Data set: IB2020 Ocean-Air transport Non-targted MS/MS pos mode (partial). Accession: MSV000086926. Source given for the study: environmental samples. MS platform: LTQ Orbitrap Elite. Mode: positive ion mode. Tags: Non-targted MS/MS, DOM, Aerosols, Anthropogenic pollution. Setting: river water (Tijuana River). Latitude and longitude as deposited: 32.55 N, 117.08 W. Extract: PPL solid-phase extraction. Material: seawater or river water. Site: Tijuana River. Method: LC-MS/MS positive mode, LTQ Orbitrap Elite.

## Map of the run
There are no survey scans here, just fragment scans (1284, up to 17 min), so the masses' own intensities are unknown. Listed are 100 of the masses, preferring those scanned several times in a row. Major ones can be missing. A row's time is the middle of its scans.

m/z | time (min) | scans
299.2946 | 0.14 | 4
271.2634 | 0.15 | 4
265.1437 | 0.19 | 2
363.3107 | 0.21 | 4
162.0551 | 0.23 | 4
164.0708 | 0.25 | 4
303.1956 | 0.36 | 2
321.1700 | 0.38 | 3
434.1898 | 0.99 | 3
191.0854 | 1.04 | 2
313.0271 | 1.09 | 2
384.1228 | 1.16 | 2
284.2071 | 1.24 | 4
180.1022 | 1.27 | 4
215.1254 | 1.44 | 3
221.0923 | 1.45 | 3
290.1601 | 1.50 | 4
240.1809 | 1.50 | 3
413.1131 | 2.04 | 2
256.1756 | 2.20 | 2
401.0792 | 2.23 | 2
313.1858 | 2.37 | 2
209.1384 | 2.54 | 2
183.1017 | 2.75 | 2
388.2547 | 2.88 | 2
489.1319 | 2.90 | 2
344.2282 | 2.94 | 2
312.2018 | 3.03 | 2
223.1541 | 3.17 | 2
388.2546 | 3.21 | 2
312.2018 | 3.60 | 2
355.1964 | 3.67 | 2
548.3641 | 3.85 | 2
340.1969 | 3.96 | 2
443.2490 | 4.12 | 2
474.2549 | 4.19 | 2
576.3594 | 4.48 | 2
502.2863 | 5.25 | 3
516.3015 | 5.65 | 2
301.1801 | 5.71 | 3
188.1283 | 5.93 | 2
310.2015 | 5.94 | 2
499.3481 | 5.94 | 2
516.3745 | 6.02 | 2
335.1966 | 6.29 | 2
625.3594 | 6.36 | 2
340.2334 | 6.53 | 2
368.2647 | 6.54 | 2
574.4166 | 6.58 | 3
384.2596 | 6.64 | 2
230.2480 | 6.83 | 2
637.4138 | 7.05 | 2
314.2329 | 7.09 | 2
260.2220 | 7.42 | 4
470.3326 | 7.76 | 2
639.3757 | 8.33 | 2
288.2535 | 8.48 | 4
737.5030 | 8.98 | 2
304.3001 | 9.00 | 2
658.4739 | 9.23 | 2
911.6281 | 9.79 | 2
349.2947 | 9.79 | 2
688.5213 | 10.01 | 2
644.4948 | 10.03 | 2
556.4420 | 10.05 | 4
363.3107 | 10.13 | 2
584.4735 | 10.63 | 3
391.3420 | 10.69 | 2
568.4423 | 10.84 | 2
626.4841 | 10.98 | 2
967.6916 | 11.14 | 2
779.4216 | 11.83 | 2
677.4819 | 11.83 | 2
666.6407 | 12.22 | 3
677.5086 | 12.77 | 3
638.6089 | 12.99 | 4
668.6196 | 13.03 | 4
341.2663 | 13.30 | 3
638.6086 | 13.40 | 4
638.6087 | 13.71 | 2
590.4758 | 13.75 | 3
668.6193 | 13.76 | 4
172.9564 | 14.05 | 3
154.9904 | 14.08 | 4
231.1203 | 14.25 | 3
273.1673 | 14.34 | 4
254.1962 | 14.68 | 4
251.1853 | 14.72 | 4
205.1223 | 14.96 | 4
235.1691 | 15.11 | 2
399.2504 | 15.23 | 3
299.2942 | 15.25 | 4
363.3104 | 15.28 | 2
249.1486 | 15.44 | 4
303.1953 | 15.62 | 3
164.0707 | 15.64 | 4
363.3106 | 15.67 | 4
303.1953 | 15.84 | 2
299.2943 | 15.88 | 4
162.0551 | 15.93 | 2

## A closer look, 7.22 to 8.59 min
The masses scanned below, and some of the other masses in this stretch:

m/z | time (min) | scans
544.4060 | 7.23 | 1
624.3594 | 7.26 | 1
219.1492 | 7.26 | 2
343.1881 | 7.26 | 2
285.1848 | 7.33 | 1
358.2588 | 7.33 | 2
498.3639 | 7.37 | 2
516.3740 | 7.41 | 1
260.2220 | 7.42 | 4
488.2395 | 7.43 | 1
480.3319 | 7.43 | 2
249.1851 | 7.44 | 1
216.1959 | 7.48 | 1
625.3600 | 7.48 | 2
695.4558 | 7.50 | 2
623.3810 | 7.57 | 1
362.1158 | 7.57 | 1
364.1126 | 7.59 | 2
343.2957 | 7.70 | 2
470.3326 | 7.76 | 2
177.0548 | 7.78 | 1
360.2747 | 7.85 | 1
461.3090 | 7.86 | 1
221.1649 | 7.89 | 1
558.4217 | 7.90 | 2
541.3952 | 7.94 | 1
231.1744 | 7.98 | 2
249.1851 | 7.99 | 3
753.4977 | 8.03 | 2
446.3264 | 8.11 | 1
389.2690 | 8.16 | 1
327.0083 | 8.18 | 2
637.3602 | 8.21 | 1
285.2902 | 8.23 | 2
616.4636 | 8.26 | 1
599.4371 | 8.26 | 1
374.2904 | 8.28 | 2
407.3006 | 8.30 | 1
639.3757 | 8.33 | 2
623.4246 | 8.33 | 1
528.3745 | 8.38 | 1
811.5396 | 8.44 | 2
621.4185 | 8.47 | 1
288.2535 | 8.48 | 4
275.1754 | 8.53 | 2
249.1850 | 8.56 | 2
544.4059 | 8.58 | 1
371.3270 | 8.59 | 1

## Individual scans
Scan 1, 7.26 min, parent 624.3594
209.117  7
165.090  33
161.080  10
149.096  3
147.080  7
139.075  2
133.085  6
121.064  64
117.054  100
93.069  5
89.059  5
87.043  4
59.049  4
Ion C29H54NO13+, likely [M+NH4]+ of C29H50O13; structure open.
Peak assignments:
87.043 = C4H7O2+
89.059 = C4H9O2+
93.069 = C7H9+
117.054 = C5H9O3+
121.064 = C8H9O+
133.085 = C6H13O3+
147.080 = C10H11O+
161.080 = C7H13O4+
165.090 = C10H13O2+
209.117 = C12H17O3+
Structure candidates for C29H50O13 [M+NH4]+, most likely first:
COC(=O)COCCOCCOCCOCCOCCOCCOCCOCCOCCOCCOc1ccccc1 (47%)
O=C(O)CCOCCOCCOCCOCCOCCOCCOCCOCCOCCOCCOc1ccccc1 (12%)
not listed (41%)

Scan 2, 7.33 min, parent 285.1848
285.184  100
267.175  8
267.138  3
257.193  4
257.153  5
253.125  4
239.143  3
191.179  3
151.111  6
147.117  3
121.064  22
The ion is C19H25O2+.
Peak assignments:
121.064 = C8H9O+
147.117 = C11H15+
151.111 = C10H15O+
257.153 = C17H21O2+ (loss of C2H4)
285.184 = precursor
Structure candidates for C19H24O2 [M+H]+, most likely first:
Androsta-1,4-Dien-3,17-Dione, CC12C=CC(=O)C=C1CCC1C2CCC2(C)C(=O)CCC12 (15%)
CC12CCC3C(CCC4=CC(=O)C=CC43C)C1CC(=O)C2 (7%)
not listed (78%)

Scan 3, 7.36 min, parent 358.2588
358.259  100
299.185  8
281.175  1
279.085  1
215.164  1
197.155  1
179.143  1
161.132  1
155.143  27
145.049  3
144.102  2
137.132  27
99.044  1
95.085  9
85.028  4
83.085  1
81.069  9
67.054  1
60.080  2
The ion is C19H36NO5+.
Peak assignments:
60.080 = C3H10N+
67.054 = C5H7+
81.069 = C6H9+
85.028 = C4H5O2+
95.085 = C7H11+
137.132 = C10H17+
144.102 = C7H14NO2+
145.049 = C6H9O4+
155.143 = C10H19O+
299.185 = C16H27O5+ (loss of C3H9N)
358.259 = precursor

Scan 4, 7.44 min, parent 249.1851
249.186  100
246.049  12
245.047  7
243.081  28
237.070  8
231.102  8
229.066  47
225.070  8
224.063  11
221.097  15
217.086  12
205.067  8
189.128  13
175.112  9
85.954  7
The ion is C16H25O2+. A better scan would help confirm this.

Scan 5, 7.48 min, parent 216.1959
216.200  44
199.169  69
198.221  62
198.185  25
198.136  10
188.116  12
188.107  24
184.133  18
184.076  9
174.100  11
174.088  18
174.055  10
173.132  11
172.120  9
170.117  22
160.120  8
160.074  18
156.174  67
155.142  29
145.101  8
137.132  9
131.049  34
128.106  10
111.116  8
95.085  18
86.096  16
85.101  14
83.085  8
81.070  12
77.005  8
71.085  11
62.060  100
Ion C12H26NO2+, likely [M+H]+ of C12H25NO2; structure open.
Peak assignments:
62.060 = C2H8NO+
71.085 = C5H11+
81.070 = C6H9+
83.085 = C6H11+
85.101 = C6H13+
86.096 = C5H12N+
95.085 = C7H11+
111.116 = C8H15+
128.106 = C7H14NO+ (loss of C5H12O)
137.132 = C10H17+
155.142 = C10H19O+ (loss of C2H7NO)
156.174 = C10H22N+ (loss of C2H4O2)
198.185 = C12H24NO+ (loss of H2O)
199.169 = C12H23O2+ (loss of NH3)
Structure candidates for C12H25NO2 [M+H]+, most likely first:
NAE 10:0, CCCCCCCCCC(=O)NCCO (44%)
2-aminoethyl decanoate, CCCCCCCCCC(=O)OCCN (8%)
not listed (48%)

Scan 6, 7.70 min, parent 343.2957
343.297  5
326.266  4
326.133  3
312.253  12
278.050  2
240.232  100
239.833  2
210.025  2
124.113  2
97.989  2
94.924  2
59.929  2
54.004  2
The ion is C19H39N2O3+. Likely class: Carboxylic acids and derivatives.
Peak assignments:
240.232 = C15H30NO+
312.253 = C18H34NO3+ (loss of CH5N)
343.297 = precursor

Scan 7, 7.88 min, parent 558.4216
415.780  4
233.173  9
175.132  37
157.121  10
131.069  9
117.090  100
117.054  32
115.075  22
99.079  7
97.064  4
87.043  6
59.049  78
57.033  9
C27H56O10, seen as [M+NH4]+; assigned to PPG (9), CC(O)COC(C)COC(C)COC(C)COC(C)COC(C)COC(C)COC(C)COC(C)CO.
Peak assignments:
57.033 = C3H5O+
59.049 = C3H7O+
87.043 = C4H7O2+
97.064 = C6H9O+
99.079 = C6H11O+
115.075 = C6H11O2+
117.054 = C5H9O3+
117.090 = C6H13O2+
131.069 = C6H11O3+
157.121 = C9H17O2+
175.132 = C9H19O3+
Structure candidates for C27H56O10 [M+NH4]+, most likely first:
PPG (9), CC(O)COC(C)COC(C)COC(C)COC(C)COC(C)COC(C)COC(C)COC(C)CO (93%)
not listed (7%)

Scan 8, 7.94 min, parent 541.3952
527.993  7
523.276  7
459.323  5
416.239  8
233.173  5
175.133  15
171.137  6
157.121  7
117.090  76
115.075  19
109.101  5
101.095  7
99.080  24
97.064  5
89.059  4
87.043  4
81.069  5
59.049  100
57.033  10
Appears at about the same time as scan 7, and together they fit one molecule, C27H56O10, as [M+NH4]+ there and [M+H]+ here. C27H56O10, [M+H]+: PPG (9) or an isomer (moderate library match). O(CC(C)OCC(C)O)C(C)COC(C)COC(C)COC(C)COC(C)COC(C)COC(C)CO.
Peak assignments:
57.033 = C3H5O+
59.049 = C3H7O+
99.080 = C6H11O+
101.095 = C6H13O+
115.075 = C6H11O2+
117.090 = C6H13O2+
175.133 = C9H19O3+
233.173 = C12H25O4+

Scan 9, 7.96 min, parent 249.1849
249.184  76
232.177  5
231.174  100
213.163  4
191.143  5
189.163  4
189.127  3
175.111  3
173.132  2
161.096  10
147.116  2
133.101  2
Ion C16H25O2+, likely [M+H]+ of C16H24O2; structure open.
Peak assignments:
161.096 = C11H13O+ (loss of C5H12O)
189.163 = C14H21+ (loss of C2H4O2)
191.143 = C13H19O+ (loss of C3H6O)
231.174 = C16H23O+ (loss of H2O)
249.184 = precursor
Structure candidates for C16H24O2 [M+H]+, most likely first:
CC1=C2CC3CC(CO)C(C)C2(CC1=O)C3(C)C (13%)
CCCC1CCC2=C(CCC3(C)C2=CCC3O)O1 (8%)
CC1(C)CCCC2(C)C1=CC(=O)C1(C)OCCC21 (4%)
not listed (75%)

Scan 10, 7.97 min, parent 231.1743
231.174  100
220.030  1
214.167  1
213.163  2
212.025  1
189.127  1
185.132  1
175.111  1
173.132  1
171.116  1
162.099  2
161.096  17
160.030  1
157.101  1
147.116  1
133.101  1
The ion is C16H23O+.
Peak assignments:
147.116 = C11H15+ (loss of C5H8O)
161.096 = C11H13O+ (loss of C5H10)
171.116 = C13H15+ (loss of C3H8O)
175.111 = C12H15O+ (loss of C4H8)
185.132 = C14H17+ (loss of C2H6O)
189.127 = C13H17O+ (loss of C3H6)
213.163 = C16H21+ (loss of H2O)
231.174 = precursor

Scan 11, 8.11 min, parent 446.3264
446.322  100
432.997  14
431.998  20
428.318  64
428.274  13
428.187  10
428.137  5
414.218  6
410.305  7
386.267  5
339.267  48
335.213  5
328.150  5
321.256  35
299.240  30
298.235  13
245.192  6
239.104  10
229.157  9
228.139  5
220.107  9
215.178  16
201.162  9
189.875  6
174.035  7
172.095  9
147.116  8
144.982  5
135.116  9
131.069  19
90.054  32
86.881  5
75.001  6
The ion is C27H44NO4+.

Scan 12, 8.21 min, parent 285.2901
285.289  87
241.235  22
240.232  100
Ion C17H37N2O+, likely [M+H]+ of C17H36N2O; structure open.
Peak assignments:
240.232 = C15H30NO+ (loss of C2H7N)
285.289 = precursor
Structure candidates for C17H36N2O [M+H]+, most likely first:
N-[2-(dimethylamino)ethyl]tridecanamide, CCCCCCCCCCCCC(=O)NCCN(C)C (28%)
N-[3-(Dimethylamino)propyl]dodecanamide, CCCCCCCCCCCC(=O)NCCCN(C)C (15%)
N-[3-(ethylamino)propyl]dodecanamide, CCCCCCCCCCCC(=O)NCCCNCC (5%)
not listed (52%)

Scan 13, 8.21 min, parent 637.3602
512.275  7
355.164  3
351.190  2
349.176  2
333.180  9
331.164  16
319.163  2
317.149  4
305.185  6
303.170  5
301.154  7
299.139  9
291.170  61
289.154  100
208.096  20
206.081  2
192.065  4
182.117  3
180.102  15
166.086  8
Ion C35H49N4O7+, likely [M+H]+ of C35H48N4O7; structure open.
Peak assignments:
166.086 = C9H12NO2+
180.102 = C10H14NO2+
208.096 = C11H14NO3+
289.154 = C16H21N2O3+
291.170 = C16H23N2O3+
299.139 = C17H19N2O3+
301.154 = C17H21N2O3+
303.170 = C17H23N2O3+
305.185 = C17H25N2O3+
331.164 = C18H23N2O4+
333.180 = C18H25N2O4+

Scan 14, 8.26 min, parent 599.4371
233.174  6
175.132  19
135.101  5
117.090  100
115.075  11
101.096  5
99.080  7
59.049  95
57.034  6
Putatively PPG (10) (C30H62O11, [M+H]+): CC(O)COC(C)COC(C)COC(C)COC(C)COC(C)COC(C)COC(C)COC(C)COC(C)CO A positional isomer or stereoisomer could give the same spectrum.
Peak assignments:
57.034 = C3H5O+
59.049 = C3H7O+
99.080 = C6H11O+
101.096 = C6H13O+
115.075 = C6H11O2+
117.090 = C6H13O2+
175.132 = C9H19O3+
233.174 = C12H25O4+

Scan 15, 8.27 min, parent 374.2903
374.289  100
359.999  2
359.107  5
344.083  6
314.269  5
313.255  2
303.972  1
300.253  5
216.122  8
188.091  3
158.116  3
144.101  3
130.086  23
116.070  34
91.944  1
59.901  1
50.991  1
Ion C20H40NO5+, likely [M]+ of C20H40NO5; structure open.
Peak assignments:
116.070 = C5H10NO2+
130.086 = C6H12NO2+
144.101 = C7H14NO2+
158.116 = C8H16NO2+
188.091 = C8H14NO4+
216.122 = C10H18NO4+
300.253 = C17H34NO3+ (loss of C3H6O2)
314.269 = C18H36NO3+ (loss of C2H4O2)
374.289 = precursor

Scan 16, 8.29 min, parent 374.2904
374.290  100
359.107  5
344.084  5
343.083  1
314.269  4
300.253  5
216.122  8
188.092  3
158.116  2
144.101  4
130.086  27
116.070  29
Ion C20H40NO5+, likely [M]+ of C20H40NO5; structure open.
Peak assignments:
116.070 = C5H10NO2+
130.086 = C6H12NO2+
144.101 = C7H14NO2+
158.116 = C8H16NO2+
188.092 = C8H14NO4+
216.122 = C10H18NO4+
300.253 = C17H34NO3+ (loss of C3H6O2)
374.290 = precursor

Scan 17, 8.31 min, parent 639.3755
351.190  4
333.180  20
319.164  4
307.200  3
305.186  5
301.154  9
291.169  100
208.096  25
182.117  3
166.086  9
Small ions: 166.086 C9H12NO2+. Ranked ion formulas (unconfirmed): C35H51N4O7+, score 0.29.

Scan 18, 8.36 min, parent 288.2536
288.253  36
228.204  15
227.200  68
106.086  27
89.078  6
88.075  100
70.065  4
Tentatively Lauryl diethanolamide, CCCCCCCCCCCC(=O)N(CCO)CCO or a related isomer (C16H33NO3, [M+H]+). Likely class: Fatty Acyls.
Peak assignments:
70.065 = C4H8N+
88.075 = C4H10NO+
106.086 = C4H12NO2+
227.200 = C14H27O2+ (loss of C2H7NO)
288.253 = precursor

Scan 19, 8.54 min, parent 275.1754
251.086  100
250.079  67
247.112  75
The ion is C16H23N2O2+. A better scan would help confirm this.

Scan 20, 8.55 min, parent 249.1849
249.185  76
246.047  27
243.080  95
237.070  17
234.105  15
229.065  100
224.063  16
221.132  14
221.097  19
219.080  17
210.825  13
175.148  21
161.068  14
The ion is C16H25O2+. A better scan would help confirm this.

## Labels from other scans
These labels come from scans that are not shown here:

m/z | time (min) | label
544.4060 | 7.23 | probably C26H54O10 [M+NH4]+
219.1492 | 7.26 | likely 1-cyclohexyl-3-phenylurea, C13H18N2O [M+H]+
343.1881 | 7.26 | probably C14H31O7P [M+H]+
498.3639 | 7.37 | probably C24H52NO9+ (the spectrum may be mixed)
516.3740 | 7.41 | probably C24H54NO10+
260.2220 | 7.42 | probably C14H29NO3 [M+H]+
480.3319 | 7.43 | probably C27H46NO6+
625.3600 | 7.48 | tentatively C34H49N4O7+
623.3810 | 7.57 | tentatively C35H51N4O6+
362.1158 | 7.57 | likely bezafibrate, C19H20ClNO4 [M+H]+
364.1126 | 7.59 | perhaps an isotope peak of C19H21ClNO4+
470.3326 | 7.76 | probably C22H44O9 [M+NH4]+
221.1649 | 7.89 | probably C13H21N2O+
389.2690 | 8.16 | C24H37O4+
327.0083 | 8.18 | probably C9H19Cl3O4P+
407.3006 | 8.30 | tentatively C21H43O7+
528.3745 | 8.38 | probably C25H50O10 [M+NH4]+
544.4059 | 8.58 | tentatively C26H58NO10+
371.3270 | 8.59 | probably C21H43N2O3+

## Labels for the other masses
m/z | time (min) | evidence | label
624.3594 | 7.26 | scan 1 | probably C29H50O13 [M+NH4]+
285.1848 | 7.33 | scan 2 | C19H25O2+
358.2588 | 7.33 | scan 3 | C19H36NO5+
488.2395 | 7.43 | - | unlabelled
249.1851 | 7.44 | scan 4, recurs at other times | probably C16H25O2+ (perhaps background, or a peak's tail)
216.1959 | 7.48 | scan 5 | probably C12H25NO2 [M+H]+
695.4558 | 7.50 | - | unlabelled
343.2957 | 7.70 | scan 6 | C19H39N2O3+
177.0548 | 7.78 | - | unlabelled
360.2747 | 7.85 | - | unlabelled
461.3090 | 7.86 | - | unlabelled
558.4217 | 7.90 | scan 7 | PPG (9), C27H56O10 [M+NH4]+, usually a lab contaminant
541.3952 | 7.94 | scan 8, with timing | probably [M+H]+ of the molecule that gives 558.4217 (PPG (9)), usually a lab contaminant
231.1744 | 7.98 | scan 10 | C16H23O+
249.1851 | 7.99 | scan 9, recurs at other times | probably C16H24O2 [M+H]+ (perhaps background, or a peak's tail)
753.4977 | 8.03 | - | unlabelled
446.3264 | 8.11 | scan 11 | probably C27H44NO4+
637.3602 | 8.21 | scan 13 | probably C35H48N4O7 [M+H]+
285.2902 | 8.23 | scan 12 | probably C17H36N2O [M+H]+
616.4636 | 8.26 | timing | probably [M+NH4]+ of the molecule that gives 599.4371 (putatively PPG (10)), usually a lab contaminant
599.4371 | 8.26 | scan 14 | putatively PPG (10), C30H62O11 [M+H]+, usually a lab contaminant
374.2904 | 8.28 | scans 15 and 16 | probably C20H40NO5 [M]+
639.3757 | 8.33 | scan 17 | unlabelled
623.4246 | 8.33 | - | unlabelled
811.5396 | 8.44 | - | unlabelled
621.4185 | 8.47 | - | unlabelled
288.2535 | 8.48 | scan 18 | tentatively Lauryl diethanolamide or an isomer, C16H33NO3 [M+H]+, usually a lab contaminant
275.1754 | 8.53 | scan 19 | probably C16H23N2O2+
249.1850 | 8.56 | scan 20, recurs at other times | probably C16H25O2+ (perhaps background, or a peak's tail)

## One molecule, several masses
- At 7.90 min, 2 masses probably come from one molecule, PPG (9) (C27H56O10), usually a lab contaminant: 558.4217 [M+NH4]+ and 541.3952 [M+H]+.
- At 8.26 min, 2 masses probably come from one molecule, putatively PPG (10) (C30H62O11), usually a lab contaminant: 599.4371 [M+H]+ and 616.4636 [M+NH4]+.